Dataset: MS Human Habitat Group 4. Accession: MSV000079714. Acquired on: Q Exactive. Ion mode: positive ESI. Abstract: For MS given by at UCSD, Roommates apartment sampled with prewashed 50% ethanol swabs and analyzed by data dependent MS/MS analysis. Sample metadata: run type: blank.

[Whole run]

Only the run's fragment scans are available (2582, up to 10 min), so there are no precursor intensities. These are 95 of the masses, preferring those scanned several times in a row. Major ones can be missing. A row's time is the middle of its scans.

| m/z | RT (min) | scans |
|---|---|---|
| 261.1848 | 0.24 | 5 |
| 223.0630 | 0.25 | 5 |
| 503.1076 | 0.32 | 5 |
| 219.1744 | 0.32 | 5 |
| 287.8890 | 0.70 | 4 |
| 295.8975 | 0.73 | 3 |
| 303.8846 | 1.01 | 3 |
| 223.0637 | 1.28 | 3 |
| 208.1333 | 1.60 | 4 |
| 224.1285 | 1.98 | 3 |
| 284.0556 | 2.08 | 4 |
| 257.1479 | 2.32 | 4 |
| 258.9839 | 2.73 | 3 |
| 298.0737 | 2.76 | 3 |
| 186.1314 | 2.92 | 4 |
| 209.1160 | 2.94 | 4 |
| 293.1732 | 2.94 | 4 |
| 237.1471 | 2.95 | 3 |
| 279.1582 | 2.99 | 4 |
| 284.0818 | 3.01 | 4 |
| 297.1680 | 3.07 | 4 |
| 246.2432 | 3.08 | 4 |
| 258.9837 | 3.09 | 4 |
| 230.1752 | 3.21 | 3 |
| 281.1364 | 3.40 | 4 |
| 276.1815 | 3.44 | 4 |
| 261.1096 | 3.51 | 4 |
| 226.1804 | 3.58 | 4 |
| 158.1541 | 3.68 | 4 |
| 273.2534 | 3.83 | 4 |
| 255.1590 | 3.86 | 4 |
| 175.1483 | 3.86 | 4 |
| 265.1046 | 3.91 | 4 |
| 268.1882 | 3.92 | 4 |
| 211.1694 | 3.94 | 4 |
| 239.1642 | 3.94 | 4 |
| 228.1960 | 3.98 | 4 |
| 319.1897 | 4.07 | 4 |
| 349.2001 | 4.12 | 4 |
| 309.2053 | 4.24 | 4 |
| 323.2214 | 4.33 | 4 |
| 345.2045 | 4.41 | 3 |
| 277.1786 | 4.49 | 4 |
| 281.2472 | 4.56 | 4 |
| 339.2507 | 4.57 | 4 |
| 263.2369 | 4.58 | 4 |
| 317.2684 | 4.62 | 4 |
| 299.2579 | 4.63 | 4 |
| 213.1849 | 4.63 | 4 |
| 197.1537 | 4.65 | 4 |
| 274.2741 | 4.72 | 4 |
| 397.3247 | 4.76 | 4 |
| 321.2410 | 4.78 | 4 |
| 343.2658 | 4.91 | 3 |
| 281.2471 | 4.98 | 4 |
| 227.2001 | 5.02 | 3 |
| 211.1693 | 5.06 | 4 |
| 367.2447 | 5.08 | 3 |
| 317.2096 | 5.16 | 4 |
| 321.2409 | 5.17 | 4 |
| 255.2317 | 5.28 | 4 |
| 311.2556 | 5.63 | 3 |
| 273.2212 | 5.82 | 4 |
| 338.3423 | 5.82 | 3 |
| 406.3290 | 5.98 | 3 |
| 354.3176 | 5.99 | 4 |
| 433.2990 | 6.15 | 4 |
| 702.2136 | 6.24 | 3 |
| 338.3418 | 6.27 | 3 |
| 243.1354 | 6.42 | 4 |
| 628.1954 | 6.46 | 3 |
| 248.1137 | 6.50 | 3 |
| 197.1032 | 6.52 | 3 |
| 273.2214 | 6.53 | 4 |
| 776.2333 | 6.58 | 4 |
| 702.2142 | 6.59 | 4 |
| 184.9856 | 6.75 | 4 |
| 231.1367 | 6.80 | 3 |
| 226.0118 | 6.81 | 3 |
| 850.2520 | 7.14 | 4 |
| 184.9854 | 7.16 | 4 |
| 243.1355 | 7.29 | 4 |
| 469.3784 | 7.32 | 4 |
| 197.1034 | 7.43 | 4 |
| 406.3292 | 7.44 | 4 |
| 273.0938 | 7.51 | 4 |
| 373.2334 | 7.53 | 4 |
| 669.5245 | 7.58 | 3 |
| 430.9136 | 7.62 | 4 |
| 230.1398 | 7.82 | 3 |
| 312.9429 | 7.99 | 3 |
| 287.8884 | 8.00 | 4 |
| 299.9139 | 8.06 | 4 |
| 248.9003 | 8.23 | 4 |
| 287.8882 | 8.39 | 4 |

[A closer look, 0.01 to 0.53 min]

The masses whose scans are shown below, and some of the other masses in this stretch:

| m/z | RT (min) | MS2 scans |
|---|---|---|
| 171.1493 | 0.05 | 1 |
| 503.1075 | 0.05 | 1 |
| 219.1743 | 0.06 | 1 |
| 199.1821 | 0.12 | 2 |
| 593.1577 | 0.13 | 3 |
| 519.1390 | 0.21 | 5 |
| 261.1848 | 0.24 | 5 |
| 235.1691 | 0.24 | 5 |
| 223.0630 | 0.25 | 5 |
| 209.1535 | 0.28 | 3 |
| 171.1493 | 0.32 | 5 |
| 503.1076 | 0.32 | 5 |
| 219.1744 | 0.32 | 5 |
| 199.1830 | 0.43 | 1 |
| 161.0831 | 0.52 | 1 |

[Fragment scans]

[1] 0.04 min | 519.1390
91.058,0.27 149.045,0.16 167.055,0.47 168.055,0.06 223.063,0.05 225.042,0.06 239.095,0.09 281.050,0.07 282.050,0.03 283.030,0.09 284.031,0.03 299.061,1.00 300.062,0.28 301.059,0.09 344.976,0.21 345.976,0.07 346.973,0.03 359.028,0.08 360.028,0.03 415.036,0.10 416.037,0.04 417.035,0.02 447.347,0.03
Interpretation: Likely siloxane background ion.

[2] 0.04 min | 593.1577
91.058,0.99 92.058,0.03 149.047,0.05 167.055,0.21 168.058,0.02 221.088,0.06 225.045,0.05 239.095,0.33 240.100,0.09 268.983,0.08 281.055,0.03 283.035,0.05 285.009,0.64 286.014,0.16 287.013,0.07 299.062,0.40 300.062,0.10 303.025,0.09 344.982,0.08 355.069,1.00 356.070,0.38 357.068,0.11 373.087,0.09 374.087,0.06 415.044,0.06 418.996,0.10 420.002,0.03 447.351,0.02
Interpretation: Likely siloxane background ion.

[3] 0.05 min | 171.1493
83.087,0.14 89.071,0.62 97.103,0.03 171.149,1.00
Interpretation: C9H19N2O+; most likely C9H18N2O as [M+H]+. No structure assigned. This scan alone may not settle the call.
Possible structures for C9H18N2O [M+H]+ (probability):
3-Cyclohexyl-1,1-dimethylurea, CN(C)C(=O)NC1CCCCC1 (0.20)
1-Cyclohexyl-3-ethylurea, CCNC(=O)NC1CCCCC1 (0.04)
not listed (0.76)
Fragment ions:
m/z 89.071 C3H9N2O+ loss of C6H10
m/z 171.149 C9H19N2O+ precursor

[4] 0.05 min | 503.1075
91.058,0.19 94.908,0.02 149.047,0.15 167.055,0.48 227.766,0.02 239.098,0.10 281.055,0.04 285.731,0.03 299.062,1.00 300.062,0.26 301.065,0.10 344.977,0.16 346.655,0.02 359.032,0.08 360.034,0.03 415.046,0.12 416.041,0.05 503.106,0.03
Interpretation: Likely siloxane background ion.

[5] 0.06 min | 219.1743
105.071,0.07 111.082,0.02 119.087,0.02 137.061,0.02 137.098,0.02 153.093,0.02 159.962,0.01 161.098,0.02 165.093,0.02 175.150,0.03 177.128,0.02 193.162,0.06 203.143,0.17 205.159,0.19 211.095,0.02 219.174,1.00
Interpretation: Ion formula probably C15H23O+.
Possible structures for C15H24O2 [M+H-H2O]+ (probability):
3,5-Di-tert-butyl-4-hydroxybenzyl alcohol, CC(C)(C)c1cc(CO)cc(C(C)(C)C)c1O (0.48)
2,6-di-tert-butyl-4-methoxyphenol, COc1cc(C(C)(C)C)c(O)c(C(C)(C)C)c1 (0.07)
2,5-Di-tert-butyl-4-methoxyphenol, COc1cc(C(C)(C)C)c(O)cc1C(C)(C)C (0.03)
not listed (0.42)
Fragment ions:
m/z 177.128 C12H17O+ loss of C3H6
m/z 203.143 C14H19O+ loss of CH4
m/z 205.159 C14H21O+ loss of CH2
m/z 219.174 C15H23O+ precursor

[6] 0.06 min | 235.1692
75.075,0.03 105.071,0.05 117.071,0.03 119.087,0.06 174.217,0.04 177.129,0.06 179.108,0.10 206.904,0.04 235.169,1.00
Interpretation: Ion formula probably C15H23O2+.

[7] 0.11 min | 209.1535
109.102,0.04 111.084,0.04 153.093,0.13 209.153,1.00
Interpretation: Ion formula probably C13H21O2+. The call may need more than this one scan.

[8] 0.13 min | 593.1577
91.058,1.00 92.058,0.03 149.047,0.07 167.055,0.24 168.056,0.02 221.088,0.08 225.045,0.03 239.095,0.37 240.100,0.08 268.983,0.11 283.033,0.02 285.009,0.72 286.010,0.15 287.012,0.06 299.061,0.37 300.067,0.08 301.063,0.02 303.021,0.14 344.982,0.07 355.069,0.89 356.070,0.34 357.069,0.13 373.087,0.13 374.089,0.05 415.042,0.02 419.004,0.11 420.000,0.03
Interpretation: Likely siloxane background ion.

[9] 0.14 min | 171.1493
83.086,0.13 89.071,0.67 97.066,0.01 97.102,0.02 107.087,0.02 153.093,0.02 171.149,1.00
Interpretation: C9H19N2O+; most likely C9H18N2O as [M+H]+. No structure assigned.
Possible structures for C9H18N2O [M+H]+ (probability):
3-Cyclohexyl-1,1-dimethylurea, CN(C)C(=O)NC1CCCCC1 (0.25)
1-Cyclohexyl-3-ethylurea, CCNC(=O)NC1CCCCC1 (0.05)
not listed (0.70)
Fragment ions:
m/z 83.086 C6H11+ loss of C3H8N2O
m/z 89.071 C3H9N2O+ loss of C6H10
m/z 171.149 C9H19N2O+ precursor

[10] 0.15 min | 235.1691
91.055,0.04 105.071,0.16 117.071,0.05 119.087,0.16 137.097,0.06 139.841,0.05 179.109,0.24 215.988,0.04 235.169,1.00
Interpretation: Ion formula C15H23O2+; adduct and structure open. This scan alone may not settle the call.

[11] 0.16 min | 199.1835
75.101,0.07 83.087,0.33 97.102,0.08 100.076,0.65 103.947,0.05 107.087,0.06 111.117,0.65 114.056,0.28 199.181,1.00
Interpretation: No confident formula. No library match.

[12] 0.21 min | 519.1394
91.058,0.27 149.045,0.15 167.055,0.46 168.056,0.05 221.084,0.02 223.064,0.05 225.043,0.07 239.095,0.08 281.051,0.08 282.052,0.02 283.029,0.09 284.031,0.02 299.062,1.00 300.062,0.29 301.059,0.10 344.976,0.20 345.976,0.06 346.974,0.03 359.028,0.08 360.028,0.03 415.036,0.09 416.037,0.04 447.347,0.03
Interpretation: Likely siloxane background ion.

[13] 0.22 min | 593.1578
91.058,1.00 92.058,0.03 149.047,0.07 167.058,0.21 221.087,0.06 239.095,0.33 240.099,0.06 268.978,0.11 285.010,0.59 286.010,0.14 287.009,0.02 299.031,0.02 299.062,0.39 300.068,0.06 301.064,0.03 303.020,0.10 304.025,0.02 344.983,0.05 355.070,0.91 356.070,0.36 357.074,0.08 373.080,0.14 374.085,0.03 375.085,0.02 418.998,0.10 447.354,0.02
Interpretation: Likely siloxane background ion.

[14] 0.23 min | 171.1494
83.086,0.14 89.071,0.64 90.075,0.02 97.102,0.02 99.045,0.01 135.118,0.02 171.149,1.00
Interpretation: C9H19N2O+; most likely C9H18N2O as [M+H]+. No structure assigned.
Possible structures for C9H18N2O [M+H]+ (probability):
3-Cyclohexyl-1,1-dimethylurea, CN(C)C(=O)NC1CCCCC1 (0.25)
1-Cyclohexyl-3-ethylurea, CCNC(=O)NC1CCCCC1 (0.05)
not listed (0.70)
Fragment ions:
m/z 83.086 C6H11+ loss of C3H8N2O
m/z 89.071 C3H9N2O+ loss of C6H10
m/z 171.149 C9H19N2O+ precursor

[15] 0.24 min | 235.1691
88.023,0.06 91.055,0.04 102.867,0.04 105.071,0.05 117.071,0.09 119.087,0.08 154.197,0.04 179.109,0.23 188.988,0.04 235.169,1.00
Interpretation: Ion formula C15H23O2+; adduct and structure open.

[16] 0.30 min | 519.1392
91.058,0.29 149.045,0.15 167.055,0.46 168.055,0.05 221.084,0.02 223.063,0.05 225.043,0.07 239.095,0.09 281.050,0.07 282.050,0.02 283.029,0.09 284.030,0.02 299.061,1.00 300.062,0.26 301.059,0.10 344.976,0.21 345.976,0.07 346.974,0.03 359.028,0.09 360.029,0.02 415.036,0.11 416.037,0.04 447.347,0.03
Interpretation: Likely siloxane background ion.

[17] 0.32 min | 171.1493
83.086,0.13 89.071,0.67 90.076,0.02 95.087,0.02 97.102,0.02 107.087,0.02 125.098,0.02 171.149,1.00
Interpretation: C9H19N2O+; most likely C9H18N2O as [M+H]+. No structure assigned.
Possible structures for C9H18N2O [M+H]+ (probability):
3-Cyclohexyl-1,1-dimethylurea, CN(C)C(=O)NC1CCCCC1 (0.25)
1-Cyclohexyl-3-ethylurea, CCNC(=O)NC1CCCCC1 (0.05)
not listed (0.70)
Fragment ions:
m/z 83.086 C6H11+ loss of C3H8N2O
m/z 89.071 C3H9N2O+ loss of C6H10
m/z 171.149 C9H19N2O+ precursor

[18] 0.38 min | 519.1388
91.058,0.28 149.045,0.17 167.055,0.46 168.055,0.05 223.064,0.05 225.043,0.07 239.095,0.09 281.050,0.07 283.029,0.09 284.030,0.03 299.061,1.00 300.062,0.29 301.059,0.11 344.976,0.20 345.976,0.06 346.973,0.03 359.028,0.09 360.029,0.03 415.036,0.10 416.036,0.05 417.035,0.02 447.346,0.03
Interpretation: Likely siloxane background ion.

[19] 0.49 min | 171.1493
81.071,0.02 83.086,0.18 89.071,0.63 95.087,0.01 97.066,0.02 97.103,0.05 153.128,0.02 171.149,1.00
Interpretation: C9H19N2O+; most likely C9H18N2O as [M+H]+. No structure assigned.
Possible structures for C9H18N2O [M+H]+ (probability):
3-Cyclohexyl-1,1-dimethylurea, CN(C)C(=O)NC1CCCCC1 (0.24)
1-Cyclohexyl-3-ethylurea, CCNC(=O)NC1CCCCC1 (0.05)
not listed (0.71)
Fragment ions:
m/z 83.086 C6H11+ loss of C3H8N2O
m/z 89.071 C3H9N2O+ loss of C6H10
m/z 171.149 C9H19N2O+ precursor

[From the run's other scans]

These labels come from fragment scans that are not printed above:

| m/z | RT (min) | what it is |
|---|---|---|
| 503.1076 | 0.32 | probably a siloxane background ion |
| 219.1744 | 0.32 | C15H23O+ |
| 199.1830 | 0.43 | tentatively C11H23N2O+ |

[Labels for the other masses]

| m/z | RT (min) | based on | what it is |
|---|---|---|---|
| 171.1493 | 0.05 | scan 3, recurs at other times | probably C9H18N2O [M+H]+ (perhaps background, or a peak's tail) |
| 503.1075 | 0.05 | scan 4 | probably a siloxane background ion |
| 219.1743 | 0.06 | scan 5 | tentatively C15H23O+ |
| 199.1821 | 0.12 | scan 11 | unknown |
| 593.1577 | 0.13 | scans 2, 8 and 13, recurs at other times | probably a siloxane background ion (perhaps background, or a peak's tail) |
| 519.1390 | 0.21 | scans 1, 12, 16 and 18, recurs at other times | probably a siloxane background ion (perhaps background, or a peak's tail) |
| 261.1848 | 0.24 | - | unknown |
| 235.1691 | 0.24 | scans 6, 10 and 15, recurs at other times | tentatively C15H23O2+ (perhaps background, or a peak's tail) |
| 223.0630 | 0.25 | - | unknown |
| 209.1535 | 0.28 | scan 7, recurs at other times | tentatively C13H21O2+ (perhaps background, or a peak's tail) |
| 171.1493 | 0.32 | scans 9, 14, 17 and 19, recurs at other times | probably C9H18N2O [M+H]+ (perhaps background, or a peak's tail) |
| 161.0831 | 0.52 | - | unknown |